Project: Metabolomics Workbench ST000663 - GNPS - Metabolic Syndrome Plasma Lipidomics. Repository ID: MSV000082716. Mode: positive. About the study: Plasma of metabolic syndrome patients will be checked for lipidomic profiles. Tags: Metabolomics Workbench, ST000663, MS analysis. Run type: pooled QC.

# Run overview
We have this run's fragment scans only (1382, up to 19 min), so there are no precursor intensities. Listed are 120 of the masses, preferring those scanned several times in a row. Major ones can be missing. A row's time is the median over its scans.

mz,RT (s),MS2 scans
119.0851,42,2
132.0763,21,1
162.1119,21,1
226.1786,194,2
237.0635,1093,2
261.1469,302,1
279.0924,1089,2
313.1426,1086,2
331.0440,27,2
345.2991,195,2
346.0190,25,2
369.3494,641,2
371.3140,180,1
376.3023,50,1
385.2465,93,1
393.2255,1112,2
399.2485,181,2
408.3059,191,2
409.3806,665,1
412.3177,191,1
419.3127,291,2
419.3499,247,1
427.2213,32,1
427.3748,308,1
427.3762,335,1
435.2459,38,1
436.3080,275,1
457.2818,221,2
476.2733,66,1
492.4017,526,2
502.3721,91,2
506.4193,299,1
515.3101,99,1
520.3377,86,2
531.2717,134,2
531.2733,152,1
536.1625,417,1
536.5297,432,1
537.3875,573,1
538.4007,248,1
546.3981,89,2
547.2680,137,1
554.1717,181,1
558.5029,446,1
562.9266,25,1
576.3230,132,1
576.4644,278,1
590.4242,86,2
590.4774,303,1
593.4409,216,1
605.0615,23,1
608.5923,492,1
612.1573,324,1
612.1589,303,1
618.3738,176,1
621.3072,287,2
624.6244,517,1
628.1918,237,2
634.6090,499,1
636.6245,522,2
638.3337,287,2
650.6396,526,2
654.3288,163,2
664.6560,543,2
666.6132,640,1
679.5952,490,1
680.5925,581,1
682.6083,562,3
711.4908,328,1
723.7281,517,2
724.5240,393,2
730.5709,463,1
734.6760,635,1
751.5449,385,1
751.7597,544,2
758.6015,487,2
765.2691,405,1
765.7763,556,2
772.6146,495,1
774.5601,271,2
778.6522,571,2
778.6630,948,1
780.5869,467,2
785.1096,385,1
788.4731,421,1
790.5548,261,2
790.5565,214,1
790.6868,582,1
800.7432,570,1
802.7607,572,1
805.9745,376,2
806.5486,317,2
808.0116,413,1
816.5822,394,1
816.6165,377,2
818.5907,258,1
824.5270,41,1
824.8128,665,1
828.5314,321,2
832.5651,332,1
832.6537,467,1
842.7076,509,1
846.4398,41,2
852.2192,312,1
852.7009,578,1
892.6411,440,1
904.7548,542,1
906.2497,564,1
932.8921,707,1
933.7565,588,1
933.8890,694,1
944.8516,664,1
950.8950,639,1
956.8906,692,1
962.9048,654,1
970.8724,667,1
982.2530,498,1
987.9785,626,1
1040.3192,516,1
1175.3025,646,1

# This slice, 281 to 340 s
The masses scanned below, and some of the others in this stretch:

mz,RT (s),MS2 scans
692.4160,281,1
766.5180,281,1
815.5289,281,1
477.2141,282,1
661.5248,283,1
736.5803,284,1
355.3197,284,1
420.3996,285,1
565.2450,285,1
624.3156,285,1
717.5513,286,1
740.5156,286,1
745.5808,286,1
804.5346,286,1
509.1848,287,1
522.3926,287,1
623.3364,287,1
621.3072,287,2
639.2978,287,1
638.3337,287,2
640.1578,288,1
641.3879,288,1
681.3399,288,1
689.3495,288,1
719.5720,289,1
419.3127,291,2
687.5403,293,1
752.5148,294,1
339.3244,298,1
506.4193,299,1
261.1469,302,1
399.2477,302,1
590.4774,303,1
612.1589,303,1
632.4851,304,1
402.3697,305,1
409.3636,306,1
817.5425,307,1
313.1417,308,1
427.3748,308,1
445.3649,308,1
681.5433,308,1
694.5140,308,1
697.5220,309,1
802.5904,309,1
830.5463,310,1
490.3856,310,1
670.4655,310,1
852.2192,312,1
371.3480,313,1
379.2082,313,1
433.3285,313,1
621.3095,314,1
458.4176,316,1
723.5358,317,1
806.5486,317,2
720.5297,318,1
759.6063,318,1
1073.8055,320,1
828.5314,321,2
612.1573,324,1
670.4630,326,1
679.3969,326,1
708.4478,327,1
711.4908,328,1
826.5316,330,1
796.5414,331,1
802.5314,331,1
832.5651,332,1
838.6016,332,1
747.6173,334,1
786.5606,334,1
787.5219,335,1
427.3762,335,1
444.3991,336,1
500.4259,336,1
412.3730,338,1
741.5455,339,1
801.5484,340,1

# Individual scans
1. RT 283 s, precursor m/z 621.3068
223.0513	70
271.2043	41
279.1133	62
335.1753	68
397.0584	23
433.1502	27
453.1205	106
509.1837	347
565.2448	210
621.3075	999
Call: Likely formula C33H50O7P2 ([M+H]+, ion C33H51O7P2+). Confidence 0.94. Class: Benzene and substituted derivatives.
Annotated peaks: 271.2043: C19H27O+; 397.0584: C17H19O7P2+; 433.1502: C19H31O7P2+; 453.1205: C21H27O7P2+; 509.1837: C25H35O7P2+; 565.2448: C29H43O7P2+; 621.3075: C33H51O7P2+ (precursor)

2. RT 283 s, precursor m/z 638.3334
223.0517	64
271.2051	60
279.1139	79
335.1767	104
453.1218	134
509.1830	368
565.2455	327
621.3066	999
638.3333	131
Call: Elutes with scan 1, and the two masses fit one molecule, C33H50O7P2, as [M+H]+ there and [M+NH4]+ here. So this ion is probably C33H54NO7P2+.
Annotated peaks: 223.0517: C11H12O3P+; 271.2051: C19H27O+; 453.1218: C21H27O7P2+; 509.1830: C25H35O7P2+; 565.2455: C29H43O7P2+; 621.3066: C33H51O7P2+; 638.3333: C33H54NO7P2+ (precursor)
Chance of each structure for C33H50O7P2 [M+NH4]+: CC(C)(C)c1ccc(OP2OCC3(CO2)COP(=O)(Oc2ccc(C(C)(C)C)cc2C(C)(C)C)OC3)c(C(C)(C)C)c1 39%; something else 61%

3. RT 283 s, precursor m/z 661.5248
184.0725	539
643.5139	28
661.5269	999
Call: sphingomyelin; SM 31:1;O2; C36H73N2O6P; [M+H]+.
Annotated peaks: 184.0725: C5H15NO4P+; 643.5139: C36H72N2O5P+; 661.5269: C36H74N2O6P+ (precursor)

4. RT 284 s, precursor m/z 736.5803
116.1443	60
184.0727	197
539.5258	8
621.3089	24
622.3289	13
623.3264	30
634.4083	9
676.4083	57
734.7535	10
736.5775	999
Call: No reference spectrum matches. Candidate ion formulas, none certain: C47H78NO5+, score 0.14. Fragments with one fitting formula: 116.1443 C7H18N+.

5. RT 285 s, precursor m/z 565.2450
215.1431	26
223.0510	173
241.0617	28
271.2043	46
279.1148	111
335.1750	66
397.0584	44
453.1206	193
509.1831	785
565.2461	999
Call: Tentative composition C29H43O7P2+. Confidence 0.58.
Annotated peaks: 271.2043: C19H27O+; 397.0584: C17H19O7P2+; 453.1206: C21H27O7P2+; 509.1831: C25H35O7P2+; 565.2461: C29H43O7P2+ (precursor)

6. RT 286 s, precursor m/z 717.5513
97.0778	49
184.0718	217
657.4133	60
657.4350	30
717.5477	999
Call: Likely formula C39H77N2O7P ([M+H]+, ion C39H78N2O7P+). Confidence 0.74.
Annotated peaks: 184.0718: C5H15NO4P+; 717.5477: C39H78N2O7P+ (precursor)

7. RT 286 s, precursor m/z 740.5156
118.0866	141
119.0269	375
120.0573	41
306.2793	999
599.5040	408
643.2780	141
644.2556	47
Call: phosphatidylethanolamine; PE 36:4; C41H74NO8P; [M+H]+.
Annotated peaks: 118.0866: C5H12NO2+; 306.2793: C20H36NO+; 599.5040: C39H67O4+

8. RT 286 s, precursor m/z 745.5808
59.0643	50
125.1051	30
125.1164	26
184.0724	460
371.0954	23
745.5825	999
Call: Tentative composition C41H82N2O7P+. Confidence 0.78.
Annotated peaks: 184.0724: C5H15NO4P+; 745.5825: C41H82N2O7P+ (precursor)

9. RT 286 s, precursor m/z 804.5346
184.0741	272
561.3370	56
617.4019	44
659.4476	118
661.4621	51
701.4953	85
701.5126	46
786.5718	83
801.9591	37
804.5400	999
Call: Tentative composition C42H79NO11P+. Confidence 0.62.
Annotated peaks: 561.3370: C25H54O11P+; 617.4019: C29H62O11P+; 701.5126: C39H74O8P+; 804.5400: C42H79NO11P+ (precursor)

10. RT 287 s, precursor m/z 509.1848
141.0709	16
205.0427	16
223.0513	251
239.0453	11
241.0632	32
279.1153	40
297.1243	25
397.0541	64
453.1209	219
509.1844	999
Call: Likely metal adduct ion. Confidence 0.66.

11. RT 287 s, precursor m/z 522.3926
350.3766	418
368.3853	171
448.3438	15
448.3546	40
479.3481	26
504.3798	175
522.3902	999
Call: Tentatively the lipid LPE O-22:1 (C27H56NO6P, [M+H]+). Confidence 0.90.
Annotated peaks: 350.3766: C24H48N+; 448.3546: C24H51NO4P+; 479.3481: C25H52O6P+; 504.3798: C27H55NO5P+; 522.3902: C27H57NO6P+ (precursor)

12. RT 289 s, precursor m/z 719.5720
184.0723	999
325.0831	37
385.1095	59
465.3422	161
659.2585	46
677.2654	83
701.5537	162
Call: Likely formula C39H79N2O7P ([M+H]+, ion C39H80N2O7P+). Confidence 0.95.
Annotated peaks: 184.0723: C5H15NO4P+; 465.3422: C23H50N2O5P+; 701.5537: C39H78N2O6P+

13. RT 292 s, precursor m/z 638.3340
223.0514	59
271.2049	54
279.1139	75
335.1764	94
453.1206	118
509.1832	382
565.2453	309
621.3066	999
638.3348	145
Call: Comes out with scan 1, and the two masses fit one molecule, C33H50O7P2, as [M+H]+ there and [M+NH4]+ here. So this ion is probably C33H54NO7P2+.
Annotated peaks: 223.0514: C11H12O3P+; 271.2049: C19H27O+; 453.1206: C21H27O7P2+; 509.1832: C25H35O7P2+; 565.2453: C29H43O7P2+; 621.3066: C33H51O7P2+; 638.3348: C33H54NO7P2+ (precursor)
Chance of each structure for C33H50O7P2 [M+NH4]+: CC(C)(C)c1ccc(OP2OCC3(CO2)COP(=O)(Oc2ccc(C(C)(C)C)cc2C(C)(C)C)OC3)c(C(C)(C)C)c1 39%; something else 61%

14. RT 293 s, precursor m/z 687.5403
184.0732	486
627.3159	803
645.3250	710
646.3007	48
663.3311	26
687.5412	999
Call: SM 33:2;O2, C38H75N2O6P, [M+H]+; sphingomyelin by its class-specific fragments.
Annotated peaks: 184.0732: C5H15NO4P+; 687.5412: C38H76N2O6P+ (precursor)

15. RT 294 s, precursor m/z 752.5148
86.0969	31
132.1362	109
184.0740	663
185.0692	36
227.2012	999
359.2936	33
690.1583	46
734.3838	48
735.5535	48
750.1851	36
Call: [M+H]+ of PC 34:5, C42H74NO8P (rule-based lipid annotation).
Annotated peaks: 184.0740: C5H15NO4P+; 227.2012: C14H27O2+

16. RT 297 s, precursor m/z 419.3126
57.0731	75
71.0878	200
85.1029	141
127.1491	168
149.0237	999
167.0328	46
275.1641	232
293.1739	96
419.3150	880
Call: [M+H]+ of C26H42O4; probably Diisononyl phthalate, CC(C)CCCCCCOC(=O)c1ccccc1C(=O)OCCCCCCC(C)C or a near isomer. Confidence 0.76. Class: Benzene and substituted derivatives.
Annotated peaks: 127.1491: C9H19+; 149.0237: C8H5O3+; 167.0328: C8H7O4+; 275.1641: C17H23O3+; 293.1739: C17H25O4+; 419.3150: C26H43O4+ (precursor)

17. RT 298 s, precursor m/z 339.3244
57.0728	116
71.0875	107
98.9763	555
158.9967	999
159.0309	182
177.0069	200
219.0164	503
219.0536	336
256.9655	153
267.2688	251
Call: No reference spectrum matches. Formula: undetermined.

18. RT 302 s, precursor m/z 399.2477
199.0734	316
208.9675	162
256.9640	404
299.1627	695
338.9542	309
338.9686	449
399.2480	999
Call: [M+H]+ of C18H39O7P; probably Tri(butoxyethyl)phosphate, CCCCOCCOP(=O)(OCCOCCCC)OCCOCCCC or a near isomer.

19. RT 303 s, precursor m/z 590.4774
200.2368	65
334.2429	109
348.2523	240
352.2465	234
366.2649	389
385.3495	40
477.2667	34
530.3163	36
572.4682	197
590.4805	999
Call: Likely formula C33H67NO5S ([M+H]+, ion C33H68NO5S+). Confidence 0.92. Class: Fatty Acyls.
Annotated peaks: 200.2368: C13H30N+; 334.2429: C17H36NO3S+; 366.2649: C18H40NO4S+; 385.3495: C24H49OS+; 572.4682: C33H66NO4S+; 590.4805: C33H68NO5S+ (precursor)
Chance of each structure for C33H67NO5S [M+H]+: 2-(hexadecanoylamino)-3-hydroxyheptadecane-1-sulfonic acid, CCCCCCCCCCCCCCCC(=O)NC(CS(=O)(=O)O)C(O)CCCCCCCCCCCCCC 46%; CC(C)CCCCCCCCCCCCC(=O)NC(CS(=O)(=O)O)C(O)CCCCCCCCCCCC(C)C (in silico) 4%; something else 50%

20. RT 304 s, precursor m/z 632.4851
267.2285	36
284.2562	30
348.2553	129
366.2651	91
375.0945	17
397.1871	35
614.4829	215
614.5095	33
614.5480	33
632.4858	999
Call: Tentative composition C35H70NO6S+. Confidence 0.58.
Annotated peaks: 284.2562: C17H34NO2+; 348.2553: C18H38NO3S+; 366.2651: C18H40NO4S+; 614.4829: C35H68NO5S+; 632.4858: C35H70NO6S+ (precursor)
Chance of each structure for C35H69NO6S [M+H]+: CCCCCCC=CCCC(O)C(=O)NC(CS(=O)(=O)O)C(O)CCCCCCCCCCCCCCCCCCCC 15%; CCCCCCCCCCCCC=CCCCCCCCCC(O)C(=O)NC(CS(=O)(=O)O)C(O)CCCCCCCC 6%; CCCCCCCCCCCCCC=CCCCCCCCCC(O)C(=O)NC(CS(=O)(=O)O)C(O)CCCCCCC 3%; something else 76%

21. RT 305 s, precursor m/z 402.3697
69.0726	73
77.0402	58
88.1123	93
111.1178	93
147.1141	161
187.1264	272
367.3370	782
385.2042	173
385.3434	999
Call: Composition C27H48NO+; not identified further. Confidence 0.99. Class: Steroids and steroid derivatives.
Annotated peaks: 88.1123: C5H14N+; 111.1178: C8H15+; 367.3370: C27H43+; 385.3434: C27H45O+

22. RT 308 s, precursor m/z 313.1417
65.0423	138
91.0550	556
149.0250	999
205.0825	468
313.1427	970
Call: Composition C19H21O4+; not identified further. A better scan would help confirm this.

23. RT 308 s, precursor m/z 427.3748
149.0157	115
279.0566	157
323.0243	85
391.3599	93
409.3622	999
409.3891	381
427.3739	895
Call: Tentative composition C26H51O4+. A better scan would help confirm this.

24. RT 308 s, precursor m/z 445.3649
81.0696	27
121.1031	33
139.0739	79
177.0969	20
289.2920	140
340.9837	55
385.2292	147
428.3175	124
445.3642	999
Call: Composition C29H49O3+; not identified further. A better scan would help confirm this.

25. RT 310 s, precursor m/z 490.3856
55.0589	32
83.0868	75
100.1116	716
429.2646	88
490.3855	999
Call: Likely formula C30H51NO4 ([M+H]+, ion C30H52NO4+). Confidence 0.79. Class: Steroids and steroid derivatives.
Annotated peaks: 83.0868: C6H11+; 100.1116: C6H14N+; 490.3855: C30H52NO4+ (precursor)

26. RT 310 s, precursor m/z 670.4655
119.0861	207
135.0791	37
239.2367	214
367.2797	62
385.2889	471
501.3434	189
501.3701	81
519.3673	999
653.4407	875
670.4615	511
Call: Tentative composition C40H64NO7+. Confidence 0.62.
Annotated peaks: 119.0861: C9H11+; 239.2367: C16H31O+; 519.3673: C31H51O6+; 653.4407: C40H61O7+; 670.4615: C40H64NO7+ (precursor)

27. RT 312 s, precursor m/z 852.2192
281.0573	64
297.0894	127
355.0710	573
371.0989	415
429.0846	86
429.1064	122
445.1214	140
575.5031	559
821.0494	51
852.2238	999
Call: Likely siloxane background ion. A better scan would help confirm this. Confidence 0.93.

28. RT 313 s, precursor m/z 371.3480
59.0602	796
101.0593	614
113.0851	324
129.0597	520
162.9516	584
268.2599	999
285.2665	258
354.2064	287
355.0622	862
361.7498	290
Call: Tentative composition C23H47O3+. Another ion of the same compound would help confirm this.

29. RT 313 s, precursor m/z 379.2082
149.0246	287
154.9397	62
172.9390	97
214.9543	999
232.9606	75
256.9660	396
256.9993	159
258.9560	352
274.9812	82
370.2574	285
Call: Tentative composition C21H31O6+. Another ion of the same compound would help confirm this. Much of the strong signal is not assigned to this ion.

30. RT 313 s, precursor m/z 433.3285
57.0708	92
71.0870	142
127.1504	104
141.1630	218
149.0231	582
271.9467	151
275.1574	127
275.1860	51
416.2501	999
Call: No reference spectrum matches. Formula: undetermined. Fragments with one fitting formula: 141.1630 C10H21+, 57.0708 C4H9+.

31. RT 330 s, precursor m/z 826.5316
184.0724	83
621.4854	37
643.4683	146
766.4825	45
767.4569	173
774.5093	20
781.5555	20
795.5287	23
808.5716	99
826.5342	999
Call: Likely formula C46H78NO8P ([M+Na]+, ion C46H78NNaO8P+). Confidence 0.91. Class: Glycerophospholipids.
Annotated peaks: 766.4825: C43H70NNaO7P+; 767.4569: C43H69NaO8P+; 826.5342: C46H78NNaO8P+ (precursor)

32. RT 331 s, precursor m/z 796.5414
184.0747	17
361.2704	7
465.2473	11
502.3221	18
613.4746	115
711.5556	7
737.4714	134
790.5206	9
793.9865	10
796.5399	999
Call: [M+Na]+ of PC 34:2;O, C42H80NO9P. Confidence 0.91.
Annotated peaks: 361.2704: C21H38NaO3+; 737.4714: C39H71NaO9P+; 796.5399: C42H80NNaO9P+ (precursor)

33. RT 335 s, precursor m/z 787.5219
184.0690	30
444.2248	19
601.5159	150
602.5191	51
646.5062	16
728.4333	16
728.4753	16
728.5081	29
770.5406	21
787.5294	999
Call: Tentative composition C46H76O8P+. Another ion of the same compound would help confirm this. Confidence 0.67.
Annotated peaks: 601.5159: C39H69O4+; 787.5294: C46H76O8P+ (precursor)

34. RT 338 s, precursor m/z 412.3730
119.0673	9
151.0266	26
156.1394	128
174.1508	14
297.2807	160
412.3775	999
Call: Composition C25H50NO3+; not identified further. Confidence 0.96.
Annotated peaks: 156.1394: C9H18NO+; 297.2807: C19H37O2+; 412.3775: C25H50NO3+ (precursor)

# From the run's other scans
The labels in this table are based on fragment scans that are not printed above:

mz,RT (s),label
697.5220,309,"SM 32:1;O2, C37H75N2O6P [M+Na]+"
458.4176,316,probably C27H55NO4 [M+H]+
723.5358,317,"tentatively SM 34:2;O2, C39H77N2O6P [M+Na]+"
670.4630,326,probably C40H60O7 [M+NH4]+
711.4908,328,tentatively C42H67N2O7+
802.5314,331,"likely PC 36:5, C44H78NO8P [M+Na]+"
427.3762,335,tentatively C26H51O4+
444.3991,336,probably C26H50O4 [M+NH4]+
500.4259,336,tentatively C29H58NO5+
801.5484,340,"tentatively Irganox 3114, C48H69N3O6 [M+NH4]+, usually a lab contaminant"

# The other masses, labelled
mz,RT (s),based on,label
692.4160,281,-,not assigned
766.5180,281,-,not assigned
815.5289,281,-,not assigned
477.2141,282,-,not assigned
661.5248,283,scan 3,"SM 31:1;O2, C36H73N2O6P [M+H]+"
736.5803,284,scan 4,not assigned
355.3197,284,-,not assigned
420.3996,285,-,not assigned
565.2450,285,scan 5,tentatively C29H43O7P2+
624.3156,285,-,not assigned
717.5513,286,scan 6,probably C39H77N2O7P [M+H]+
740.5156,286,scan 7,"PE 36:4, C41H74NO8P [M+H]+"
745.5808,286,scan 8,tentatively C41H82N2O7P+
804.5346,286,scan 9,tentatively C42H79NO11P+
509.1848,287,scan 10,probably a metal adduct ion
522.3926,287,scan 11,"tentatively LPE O-22:1, C27H56NO6P [M+H]+"
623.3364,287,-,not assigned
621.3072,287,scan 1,probably C33H50O7P2 [M+H]+
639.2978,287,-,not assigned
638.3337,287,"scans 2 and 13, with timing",probably [M+NH4]+ of the molecule that gives 621.3072 (C33H50O7P2)
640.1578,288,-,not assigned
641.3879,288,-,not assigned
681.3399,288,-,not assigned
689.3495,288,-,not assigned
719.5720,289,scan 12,probably C39H79N2O7P [M+H]+
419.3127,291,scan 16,"likely Diisononyl phthalate or an isomer, C26H42O4 [M+H]+, usually a lab contaminant"
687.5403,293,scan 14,"SM 33:2;O2, C38H75N2O6P [M+H]+"
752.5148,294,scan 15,"PC 34:5, C42H74NO8P [M+H]+"
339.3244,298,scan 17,not assigned
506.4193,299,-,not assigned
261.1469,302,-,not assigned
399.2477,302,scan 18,"likely Tri(butoxyethyl)phosphate or an isomer, C18H39O7P [M+H]+, usually a lab contaminant"
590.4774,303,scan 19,probably C33H67NO5S [M+H]+
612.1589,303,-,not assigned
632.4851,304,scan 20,tentatively C35H70NO6S+
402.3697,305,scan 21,C27H48NO+
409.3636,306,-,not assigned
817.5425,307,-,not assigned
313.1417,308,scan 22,probably C19H21O4+
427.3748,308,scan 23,tentatively C26H51O4+
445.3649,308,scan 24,probably C29H49O3+
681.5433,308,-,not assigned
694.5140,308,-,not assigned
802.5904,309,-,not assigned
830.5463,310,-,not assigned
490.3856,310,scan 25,probably C30H51NO4 [M+H]+
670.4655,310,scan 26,tentatively C40H64NO7+
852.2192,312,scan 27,probably a siloxane background ion
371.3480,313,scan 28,tentatively C23H47O3+
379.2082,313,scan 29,tentatively C21H31O6+ (the spectrum may be mixed)
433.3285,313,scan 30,not assigned
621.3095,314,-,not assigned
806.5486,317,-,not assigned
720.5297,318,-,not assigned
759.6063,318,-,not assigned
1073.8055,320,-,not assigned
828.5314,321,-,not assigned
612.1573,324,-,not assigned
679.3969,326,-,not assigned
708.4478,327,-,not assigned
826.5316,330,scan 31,probably C46H78NO8P [M+Na]+
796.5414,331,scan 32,"PC 34:2;O, C42H80NO9P [M+Na]+"
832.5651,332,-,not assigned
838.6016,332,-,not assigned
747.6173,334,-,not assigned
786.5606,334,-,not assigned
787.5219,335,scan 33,tentatively C46H76O8P+
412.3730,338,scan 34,C25H50NO3+
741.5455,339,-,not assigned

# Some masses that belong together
- At 287 s, 2 masses probably come from one molecule, C33H50O7P2: 621.3072 [M+H]+ and 638.3337 [M+NH4]+.